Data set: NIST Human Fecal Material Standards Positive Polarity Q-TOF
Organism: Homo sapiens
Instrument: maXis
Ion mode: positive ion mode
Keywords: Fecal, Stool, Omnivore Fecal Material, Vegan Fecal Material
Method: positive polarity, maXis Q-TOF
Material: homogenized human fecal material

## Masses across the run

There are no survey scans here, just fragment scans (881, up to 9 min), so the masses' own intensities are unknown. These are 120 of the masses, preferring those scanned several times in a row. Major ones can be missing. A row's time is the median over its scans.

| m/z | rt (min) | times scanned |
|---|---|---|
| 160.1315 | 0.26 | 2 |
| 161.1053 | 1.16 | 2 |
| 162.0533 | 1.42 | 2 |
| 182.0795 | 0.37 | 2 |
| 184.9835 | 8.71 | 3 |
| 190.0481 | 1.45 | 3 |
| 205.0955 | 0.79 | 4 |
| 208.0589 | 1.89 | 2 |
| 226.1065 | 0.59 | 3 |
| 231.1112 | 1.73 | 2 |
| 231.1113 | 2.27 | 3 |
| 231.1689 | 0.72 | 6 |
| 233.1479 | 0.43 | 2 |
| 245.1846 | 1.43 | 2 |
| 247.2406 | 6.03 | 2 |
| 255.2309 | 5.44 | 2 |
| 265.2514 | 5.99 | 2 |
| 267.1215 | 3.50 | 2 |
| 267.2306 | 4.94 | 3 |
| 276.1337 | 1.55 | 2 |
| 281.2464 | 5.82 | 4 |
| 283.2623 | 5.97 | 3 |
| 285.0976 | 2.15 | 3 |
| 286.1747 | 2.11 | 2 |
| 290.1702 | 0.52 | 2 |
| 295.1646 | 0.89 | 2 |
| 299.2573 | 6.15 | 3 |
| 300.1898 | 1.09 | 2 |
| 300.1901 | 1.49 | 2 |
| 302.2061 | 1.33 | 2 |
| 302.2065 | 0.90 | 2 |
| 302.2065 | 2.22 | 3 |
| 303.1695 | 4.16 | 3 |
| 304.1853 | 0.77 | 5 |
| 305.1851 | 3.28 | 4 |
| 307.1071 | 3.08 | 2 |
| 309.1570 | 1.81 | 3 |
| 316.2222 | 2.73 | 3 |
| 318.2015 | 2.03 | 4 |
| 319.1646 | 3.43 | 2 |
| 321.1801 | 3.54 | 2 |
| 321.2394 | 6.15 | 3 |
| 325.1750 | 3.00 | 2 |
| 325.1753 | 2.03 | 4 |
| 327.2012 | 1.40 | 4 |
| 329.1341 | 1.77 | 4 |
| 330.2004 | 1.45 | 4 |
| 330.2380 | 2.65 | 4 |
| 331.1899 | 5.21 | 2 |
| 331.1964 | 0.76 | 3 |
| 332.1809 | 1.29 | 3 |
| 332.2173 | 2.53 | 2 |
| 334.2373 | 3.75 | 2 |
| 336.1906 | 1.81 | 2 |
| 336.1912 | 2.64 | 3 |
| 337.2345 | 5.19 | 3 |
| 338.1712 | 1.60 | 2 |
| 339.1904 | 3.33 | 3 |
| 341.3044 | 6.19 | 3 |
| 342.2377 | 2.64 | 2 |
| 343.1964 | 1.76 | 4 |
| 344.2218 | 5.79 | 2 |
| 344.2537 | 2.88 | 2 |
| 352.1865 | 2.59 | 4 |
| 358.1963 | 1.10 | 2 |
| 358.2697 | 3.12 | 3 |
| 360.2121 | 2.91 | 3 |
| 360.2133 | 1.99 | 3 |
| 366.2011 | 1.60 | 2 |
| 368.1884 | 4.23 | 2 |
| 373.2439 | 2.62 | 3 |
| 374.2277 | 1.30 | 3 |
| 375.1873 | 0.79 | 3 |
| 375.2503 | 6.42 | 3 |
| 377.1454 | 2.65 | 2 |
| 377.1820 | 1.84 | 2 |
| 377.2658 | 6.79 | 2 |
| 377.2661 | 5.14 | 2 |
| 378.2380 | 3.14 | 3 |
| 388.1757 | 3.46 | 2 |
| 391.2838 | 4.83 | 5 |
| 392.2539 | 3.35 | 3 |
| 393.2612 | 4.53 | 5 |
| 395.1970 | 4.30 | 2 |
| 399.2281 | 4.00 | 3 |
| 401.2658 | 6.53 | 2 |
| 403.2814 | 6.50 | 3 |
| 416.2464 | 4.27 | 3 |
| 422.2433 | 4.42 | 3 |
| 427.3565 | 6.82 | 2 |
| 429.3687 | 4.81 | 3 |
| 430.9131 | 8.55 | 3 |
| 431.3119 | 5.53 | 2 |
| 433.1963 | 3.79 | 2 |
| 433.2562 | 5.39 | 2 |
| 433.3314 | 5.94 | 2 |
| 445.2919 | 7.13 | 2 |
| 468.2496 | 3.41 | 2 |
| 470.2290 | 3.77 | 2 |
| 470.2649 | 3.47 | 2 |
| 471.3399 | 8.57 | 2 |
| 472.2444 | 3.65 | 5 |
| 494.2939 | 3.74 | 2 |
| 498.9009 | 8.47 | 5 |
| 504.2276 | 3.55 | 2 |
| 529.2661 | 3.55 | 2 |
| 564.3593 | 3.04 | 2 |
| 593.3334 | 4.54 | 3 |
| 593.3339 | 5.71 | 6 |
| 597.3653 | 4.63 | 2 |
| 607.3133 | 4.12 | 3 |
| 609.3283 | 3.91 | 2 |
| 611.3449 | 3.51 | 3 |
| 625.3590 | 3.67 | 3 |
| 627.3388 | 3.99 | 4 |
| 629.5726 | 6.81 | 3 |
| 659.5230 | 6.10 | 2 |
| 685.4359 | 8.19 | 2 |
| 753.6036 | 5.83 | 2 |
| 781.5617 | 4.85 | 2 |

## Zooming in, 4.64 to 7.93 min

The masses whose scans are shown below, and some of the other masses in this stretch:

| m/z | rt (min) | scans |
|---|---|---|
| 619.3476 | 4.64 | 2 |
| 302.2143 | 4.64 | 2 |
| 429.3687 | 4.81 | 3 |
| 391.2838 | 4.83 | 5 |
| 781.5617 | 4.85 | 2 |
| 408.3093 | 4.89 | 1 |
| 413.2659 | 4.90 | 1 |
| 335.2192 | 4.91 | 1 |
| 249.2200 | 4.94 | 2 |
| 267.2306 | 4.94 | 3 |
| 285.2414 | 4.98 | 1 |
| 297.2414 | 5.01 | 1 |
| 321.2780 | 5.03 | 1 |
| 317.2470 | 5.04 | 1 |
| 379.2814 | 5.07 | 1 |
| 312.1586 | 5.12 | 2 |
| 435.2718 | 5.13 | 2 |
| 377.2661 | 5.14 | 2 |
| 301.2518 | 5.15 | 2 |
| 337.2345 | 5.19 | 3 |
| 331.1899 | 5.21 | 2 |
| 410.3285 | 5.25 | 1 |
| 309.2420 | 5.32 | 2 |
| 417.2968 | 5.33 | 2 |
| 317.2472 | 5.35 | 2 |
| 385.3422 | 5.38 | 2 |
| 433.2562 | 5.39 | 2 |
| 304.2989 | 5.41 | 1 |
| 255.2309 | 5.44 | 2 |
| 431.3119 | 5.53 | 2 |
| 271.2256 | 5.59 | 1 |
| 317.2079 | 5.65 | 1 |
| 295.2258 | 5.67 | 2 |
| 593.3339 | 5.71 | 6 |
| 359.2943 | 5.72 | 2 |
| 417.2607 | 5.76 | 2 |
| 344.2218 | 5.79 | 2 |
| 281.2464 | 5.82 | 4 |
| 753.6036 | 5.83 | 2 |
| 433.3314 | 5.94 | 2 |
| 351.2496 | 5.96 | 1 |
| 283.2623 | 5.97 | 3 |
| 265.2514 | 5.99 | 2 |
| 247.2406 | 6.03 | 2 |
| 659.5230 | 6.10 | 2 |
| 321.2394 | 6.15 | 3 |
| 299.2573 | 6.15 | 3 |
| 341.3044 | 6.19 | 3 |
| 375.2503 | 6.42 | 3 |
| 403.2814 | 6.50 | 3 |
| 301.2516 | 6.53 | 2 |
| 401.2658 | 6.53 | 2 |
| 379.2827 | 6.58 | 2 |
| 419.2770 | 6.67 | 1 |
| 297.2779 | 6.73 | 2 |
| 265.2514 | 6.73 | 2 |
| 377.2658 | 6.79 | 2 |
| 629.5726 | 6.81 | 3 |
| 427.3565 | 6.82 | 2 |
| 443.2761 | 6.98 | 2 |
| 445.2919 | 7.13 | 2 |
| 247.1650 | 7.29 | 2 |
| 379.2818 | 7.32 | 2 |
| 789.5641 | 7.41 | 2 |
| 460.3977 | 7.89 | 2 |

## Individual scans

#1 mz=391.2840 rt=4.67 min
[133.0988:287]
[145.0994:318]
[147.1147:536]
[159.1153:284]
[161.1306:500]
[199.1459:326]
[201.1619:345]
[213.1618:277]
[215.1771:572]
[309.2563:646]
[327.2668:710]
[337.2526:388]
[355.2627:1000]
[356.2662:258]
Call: 12-Ketolithocholic acid, C24H38O4, [M+H]+, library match (level 2). SMILES CC(CCC(=O)O)C1CCC2C3CCC4CC(O)CCC4(C)C3CC(=O)C12C

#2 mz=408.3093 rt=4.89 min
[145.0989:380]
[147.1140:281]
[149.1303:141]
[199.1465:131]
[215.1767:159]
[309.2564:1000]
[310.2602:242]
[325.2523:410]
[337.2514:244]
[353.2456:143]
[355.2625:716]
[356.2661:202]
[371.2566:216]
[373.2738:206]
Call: This mass peaks at the same time as that of scan 1, and together they fit one molecule, C24H38O4, as [M+H]+ there and [M+NH4]+ here. [M+NH4]+ of C24H38O4; probably 12-Ketolithocholic acid, CC(CCC(=O)O)C1CCC2C3CCC4CC(O)CCC4(C)C3CC(=O)C12C or a near isomer.

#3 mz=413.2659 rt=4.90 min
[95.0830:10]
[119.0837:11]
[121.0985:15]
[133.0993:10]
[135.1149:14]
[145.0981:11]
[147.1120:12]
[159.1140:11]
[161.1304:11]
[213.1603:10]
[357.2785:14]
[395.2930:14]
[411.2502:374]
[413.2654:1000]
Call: This mass peaks at the same time as that of scan 1, and the two masses fit one molecule, C24H38O4, as [M+H]+ there and [M+Na]+ here. From this scan alone: Best ion formula, uncertain: C26H37O4+. A better scan would help confirm this.

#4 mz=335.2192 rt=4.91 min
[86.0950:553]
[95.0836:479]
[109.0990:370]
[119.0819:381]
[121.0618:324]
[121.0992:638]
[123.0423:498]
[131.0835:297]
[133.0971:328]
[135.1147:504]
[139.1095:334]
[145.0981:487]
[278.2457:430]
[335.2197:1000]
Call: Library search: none. No formula scored well. Fragments with one fitting formula: 86.0950 C5H12N+. Often a marker: 86.0950 (leucine or isoleucine immonium); isomers are possible.

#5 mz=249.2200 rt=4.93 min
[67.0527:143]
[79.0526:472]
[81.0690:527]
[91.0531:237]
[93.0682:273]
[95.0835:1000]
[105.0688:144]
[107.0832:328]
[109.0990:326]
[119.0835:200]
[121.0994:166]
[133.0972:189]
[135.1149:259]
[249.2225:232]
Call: Ion formula C17H29O+; adduct and structure open. (p = 1.00)

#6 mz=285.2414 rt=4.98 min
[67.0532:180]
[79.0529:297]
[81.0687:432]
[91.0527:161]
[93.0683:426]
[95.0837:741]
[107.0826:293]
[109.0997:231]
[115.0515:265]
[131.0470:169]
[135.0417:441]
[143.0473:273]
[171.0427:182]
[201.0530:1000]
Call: Ion formula C17H33O3+; adduct and structure open. Much of the strong signal is not assigned to this ion.

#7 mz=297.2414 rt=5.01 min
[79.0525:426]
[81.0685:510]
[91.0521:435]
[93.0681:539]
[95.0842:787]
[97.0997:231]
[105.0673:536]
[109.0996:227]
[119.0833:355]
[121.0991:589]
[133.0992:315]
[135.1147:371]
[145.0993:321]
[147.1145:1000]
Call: Likely formula C18H32O3 ([M+H]+, ion C18H33O3+). (p = 0.78)

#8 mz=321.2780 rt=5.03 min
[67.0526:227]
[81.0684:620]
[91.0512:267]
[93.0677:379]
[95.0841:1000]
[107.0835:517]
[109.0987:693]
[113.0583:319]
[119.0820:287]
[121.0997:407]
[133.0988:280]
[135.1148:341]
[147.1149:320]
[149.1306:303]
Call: Ion formula C21H37O2+; adduct and structure open. (p = 1.00).
Chance of each structure for C21H38O3 [M+H-H2O]+:
  1,2-dihydroxyhenicosa-12,15-dien-4-one, CCCCCC=CCC=CCCCCCCCC(=O)CC(O)CO 10%
  none of these 90%

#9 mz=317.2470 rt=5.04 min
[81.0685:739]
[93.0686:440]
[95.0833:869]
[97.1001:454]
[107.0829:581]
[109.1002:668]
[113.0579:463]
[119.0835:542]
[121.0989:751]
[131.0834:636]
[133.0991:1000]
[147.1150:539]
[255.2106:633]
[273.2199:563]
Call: Ion formula C21H33O2+; adduct and structure open. (p = 1.00).
Chance of each structure for C21H32O2 [M+H]+:
  pregnenolone, CC(=O)C1CCC2C3CC=C4CC(O)CCC4(C)C3CCC12C 13%
  none of these 87%

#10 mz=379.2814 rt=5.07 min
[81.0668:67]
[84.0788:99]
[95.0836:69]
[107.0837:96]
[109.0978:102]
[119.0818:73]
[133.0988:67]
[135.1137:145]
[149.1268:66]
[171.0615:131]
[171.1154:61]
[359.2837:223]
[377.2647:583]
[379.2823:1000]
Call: Ion formula C23H39O4+; adduct and structure open. A better scan would help confirm this. Much of the strong signal is not assigned to this ion.

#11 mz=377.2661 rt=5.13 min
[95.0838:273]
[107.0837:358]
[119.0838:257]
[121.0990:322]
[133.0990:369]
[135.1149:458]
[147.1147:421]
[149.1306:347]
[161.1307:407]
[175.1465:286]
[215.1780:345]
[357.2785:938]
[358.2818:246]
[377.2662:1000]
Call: Best ion formula, uncertain: C23H37O4+. (p = 0.79)

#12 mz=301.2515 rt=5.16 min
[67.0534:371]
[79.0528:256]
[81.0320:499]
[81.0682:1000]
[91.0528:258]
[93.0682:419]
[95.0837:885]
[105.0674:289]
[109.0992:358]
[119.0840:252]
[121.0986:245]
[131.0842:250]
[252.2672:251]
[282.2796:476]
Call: Ion formula C21H33O+; adduct and structure open. (p = 0.99)

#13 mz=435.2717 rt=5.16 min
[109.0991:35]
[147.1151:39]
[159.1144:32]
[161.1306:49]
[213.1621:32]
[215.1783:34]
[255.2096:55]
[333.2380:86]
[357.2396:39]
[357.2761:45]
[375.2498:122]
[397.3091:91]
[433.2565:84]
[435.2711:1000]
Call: Best ion formula, uncertain: C25H39O6+. A better scan would help confirm this. (p = 0.72)

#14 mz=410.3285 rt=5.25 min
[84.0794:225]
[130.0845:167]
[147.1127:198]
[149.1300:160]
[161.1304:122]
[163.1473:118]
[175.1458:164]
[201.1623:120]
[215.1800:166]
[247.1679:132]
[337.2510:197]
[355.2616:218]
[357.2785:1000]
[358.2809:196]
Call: Ion formula C24H44NO4+; adduct and structure open.

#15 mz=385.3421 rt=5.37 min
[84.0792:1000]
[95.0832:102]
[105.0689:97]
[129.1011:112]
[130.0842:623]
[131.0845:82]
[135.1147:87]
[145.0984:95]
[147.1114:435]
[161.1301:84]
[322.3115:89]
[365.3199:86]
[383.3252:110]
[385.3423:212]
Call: Formula C22H44N2O3, ion [M+H]+. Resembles Lys-C16:0 (CCCCCCCCCCCCCCCC(=O)NC(CCCCN)C(=O)O) but not peak for peak; possibly an isomer. Branching and double-bond position are not determined by this spectrum.

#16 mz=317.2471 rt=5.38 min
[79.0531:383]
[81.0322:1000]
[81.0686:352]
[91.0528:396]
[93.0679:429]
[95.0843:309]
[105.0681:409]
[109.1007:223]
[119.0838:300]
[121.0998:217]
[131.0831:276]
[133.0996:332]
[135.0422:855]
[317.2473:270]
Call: Ion formula C21H33O2+; adduct and structure open. (p = 0.96)

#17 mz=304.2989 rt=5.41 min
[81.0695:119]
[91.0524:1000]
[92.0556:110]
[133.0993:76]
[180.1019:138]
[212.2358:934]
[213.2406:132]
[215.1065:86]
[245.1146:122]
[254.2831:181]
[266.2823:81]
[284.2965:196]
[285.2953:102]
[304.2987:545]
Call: Ion formula C21H38N+; adduct and structure open. (p = 1.00)

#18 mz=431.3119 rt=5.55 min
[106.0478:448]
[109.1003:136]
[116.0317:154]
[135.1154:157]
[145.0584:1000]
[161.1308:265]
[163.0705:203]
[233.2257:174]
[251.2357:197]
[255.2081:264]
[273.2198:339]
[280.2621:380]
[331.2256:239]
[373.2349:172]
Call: Likely formula C22H42N2O6 ([M+H]+, ion C22H43N2O6+). (p = 0.95)

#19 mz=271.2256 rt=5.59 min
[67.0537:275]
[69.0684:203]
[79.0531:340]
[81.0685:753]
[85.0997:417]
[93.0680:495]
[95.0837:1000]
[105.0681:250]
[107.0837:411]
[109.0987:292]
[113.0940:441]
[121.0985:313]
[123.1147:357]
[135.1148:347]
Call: Ion formula C16H31O3+; adduct and structure open. (p = 0.92)

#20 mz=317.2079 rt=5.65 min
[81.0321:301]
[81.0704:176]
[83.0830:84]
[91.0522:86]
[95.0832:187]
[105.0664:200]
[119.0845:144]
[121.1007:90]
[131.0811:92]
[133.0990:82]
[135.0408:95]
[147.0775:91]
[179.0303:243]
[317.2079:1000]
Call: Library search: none. No formula scored well. Fragments with one fitting formula: 121.1007 C9H13+, 119.0845 C9H11+.

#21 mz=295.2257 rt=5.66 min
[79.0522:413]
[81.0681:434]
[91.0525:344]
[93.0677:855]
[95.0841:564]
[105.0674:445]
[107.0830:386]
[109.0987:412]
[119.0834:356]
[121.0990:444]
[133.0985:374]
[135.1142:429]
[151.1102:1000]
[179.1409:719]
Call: Ion formula C18H31O3+; adduct and structure open. (p = 1.00)

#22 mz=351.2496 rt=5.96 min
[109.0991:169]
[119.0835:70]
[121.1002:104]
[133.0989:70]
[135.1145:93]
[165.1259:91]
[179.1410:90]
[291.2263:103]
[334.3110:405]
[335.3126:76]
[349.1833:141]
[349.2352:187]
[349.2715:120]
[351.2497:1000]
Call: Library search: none. No formula scored well. Neutral losses: C2H4O2 to 291.2263. Fragments with one fitting formula: 121.1002 C9H13+.

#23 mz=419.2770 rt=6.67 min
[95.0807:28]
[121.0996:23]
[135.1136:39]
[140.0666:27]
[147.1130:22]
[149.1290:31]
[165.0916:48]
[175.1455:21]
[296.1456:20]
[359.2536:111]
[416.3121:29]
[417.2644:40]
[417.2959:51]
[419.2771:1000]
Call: Best ion formula, uncertain: C25H39O5+.

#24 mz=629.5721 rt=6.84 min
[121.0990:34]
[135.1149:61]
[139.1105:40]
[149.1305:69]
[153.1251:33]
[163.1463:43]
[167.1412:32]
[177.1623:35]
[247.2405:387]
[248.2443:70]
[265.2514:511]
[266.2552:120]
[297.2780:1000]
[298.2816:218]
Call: Ion formula C38H77O6+; adduct and structure open.

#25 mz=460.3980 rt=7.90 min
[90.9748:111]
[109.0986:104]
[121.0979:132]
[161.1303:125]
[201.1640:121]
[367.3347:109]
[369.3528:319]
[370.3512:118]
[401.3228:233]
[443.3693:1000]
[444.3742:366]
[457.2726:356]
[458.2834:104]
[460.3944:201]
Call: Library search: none. No formula scored well. Neutral losses: NH3 to 443.3693, C3H9N to 401.3228. Fragments with one fitting formula: 161.1303 C12H17+.

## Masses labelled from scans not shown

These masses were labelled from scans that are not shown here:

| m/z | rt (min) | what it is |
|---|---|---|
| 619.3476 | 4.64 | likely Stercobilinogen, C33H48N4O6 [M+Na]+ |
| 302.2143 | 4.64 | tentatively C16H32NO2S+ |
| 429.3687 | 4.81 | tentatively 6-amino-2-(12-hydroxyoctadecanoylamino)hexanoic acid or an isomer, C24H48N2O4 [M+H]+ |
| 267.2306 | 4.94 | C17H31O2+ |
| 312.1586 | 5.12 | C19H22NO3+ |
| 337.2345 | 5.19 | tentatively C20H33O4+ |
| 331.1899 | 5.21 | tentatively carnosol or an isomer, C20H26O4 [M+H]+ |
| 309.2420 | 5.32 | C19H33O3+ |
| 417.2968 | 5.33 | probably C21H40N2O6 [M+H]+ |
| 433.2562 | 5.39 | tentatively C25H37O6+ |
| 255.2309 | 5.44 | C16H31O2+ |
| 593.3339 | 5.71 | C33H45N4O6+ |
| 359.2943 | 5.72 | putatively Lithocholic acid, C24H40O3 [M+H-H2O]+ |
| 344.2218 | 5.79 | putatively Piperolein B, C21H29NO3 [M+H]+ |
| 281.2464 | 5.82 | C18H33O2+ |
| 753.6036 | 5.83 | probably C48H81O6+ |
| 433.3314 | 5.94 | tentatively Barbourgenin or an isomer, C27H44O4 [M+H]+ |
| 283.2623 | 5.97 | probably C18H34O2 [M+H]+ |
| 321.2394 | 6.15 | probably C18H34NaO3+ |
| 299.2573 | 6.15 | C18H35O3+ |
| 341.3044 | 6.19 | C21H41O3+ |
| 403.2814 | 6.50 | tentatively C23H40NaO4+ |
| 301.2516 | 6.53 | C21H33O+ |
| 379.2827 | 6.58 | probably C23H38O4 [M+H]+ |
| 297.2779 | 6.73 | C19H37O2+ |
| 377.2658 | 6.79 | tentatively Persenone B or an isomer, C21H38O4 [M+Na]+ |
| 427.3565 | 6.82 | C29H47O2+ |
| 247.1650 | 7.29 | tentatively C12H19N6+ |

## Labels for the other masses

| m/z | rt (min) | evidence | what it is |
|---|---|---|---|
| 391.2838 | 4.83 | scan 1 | putatively 12-Ketolithocholic acid, C24H38O4 [M+H]+ |
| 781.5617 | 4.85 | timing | probably [2M+H]+ of the molecule that gives 391.2838 (putatively 12-Ketolithocholic acid) |
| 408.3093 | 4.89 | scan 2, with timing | probably [M+NH4]+ of the molecule that gives 391.2838 (putatively 12-Ketolithocholic acid) |
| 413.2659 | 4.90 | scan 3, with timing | tentatively C26H37O4+, though it may just be [M+Na]+ of the molecule that gives 391.2838 (putatively 12-Ketolithocholic acid) |
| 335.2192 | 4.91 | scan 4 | unknown |
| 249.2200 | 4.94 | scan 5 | C17H29O+ |
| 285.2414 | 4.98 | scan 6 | probably C17H33O3+ (the spectrum may be mixed) |
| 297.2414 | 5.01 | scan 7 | probably C18H32O3 [M+H]+ |
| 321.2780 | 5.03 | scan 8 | C21H37O2+ |
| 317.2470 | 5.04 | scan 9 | C21H33O2+ |
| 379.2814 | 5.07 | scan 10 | probably C23H39O4+ (the spectrum may be mixed) |
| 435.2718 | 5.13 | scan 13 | tentatively C25H39O6+ |
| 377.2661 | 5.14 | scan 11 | tentatively C23H37O4+ |
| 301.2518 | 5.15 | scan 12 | C21H33O+ |
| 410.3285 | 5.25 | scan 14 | probably C24H44NO4+ |
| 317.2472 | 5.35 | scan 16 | C21H33O2+ |
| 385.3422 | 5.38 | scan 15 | tentatively Lys-C16:0 or an isomer, C22H44N2O3 [M+H]+ |
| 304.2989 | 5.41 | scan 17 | C21H38N+ |
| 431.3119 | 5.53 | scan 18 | probably C22H42N2O6 [M+H]+ |
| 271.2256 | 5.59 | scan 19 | C16H31O3+ |
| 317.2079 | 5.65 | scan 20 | unknown |
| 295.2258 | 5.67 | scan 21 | C18H31O3+ |
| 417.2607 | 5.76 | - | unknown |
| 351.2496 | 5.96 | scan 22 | unknown |
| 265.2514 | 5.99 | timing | probably [M+H-H2O]+ of the molecule that gives 283.2623 (C18H34O2) |
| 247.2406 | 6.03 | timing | probably [M+H-2H2O]+ of the molecule that gives 283.2623 (C18H34O2) |
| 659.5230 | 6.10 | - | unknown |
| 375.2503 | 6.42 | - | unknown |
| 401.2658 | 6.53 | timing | probably [M+Na]+ of the molecule that gives 379.2827 (C23H38O4) |
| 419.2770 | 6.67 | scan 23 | tentatively C25H39O5+ |
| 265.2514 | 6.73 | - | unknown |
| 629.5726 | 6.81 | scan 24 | probably C38H77O6+ |
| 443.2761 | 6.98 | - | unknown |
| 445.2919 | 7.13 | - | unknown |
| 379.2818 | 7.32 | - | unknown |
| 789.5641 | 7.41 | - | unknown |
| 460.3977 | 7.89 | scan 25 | unknown |

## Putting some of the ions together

- At 4.83 min, 3 masses probably come from one molecule, putatively 12-Ketolithocholic acid (C24H38O4): 391.2838 [M+H]+, 408.3093 [M+NH4]+ and 781.5617 [2M+H]+.
- At 5.97 min, 3 masses probably come from one molecule, C18H34O2: 283.2623 [M+H]+, 265.2514 [M+H-H2O]+ and 247.2406 [M+H-2H2O]+.
- At 6.58 min, 2 masses probably come from one molecule, C23H38O4: 379.2827 [M+H]+ and 401.2658 [M+Na]+.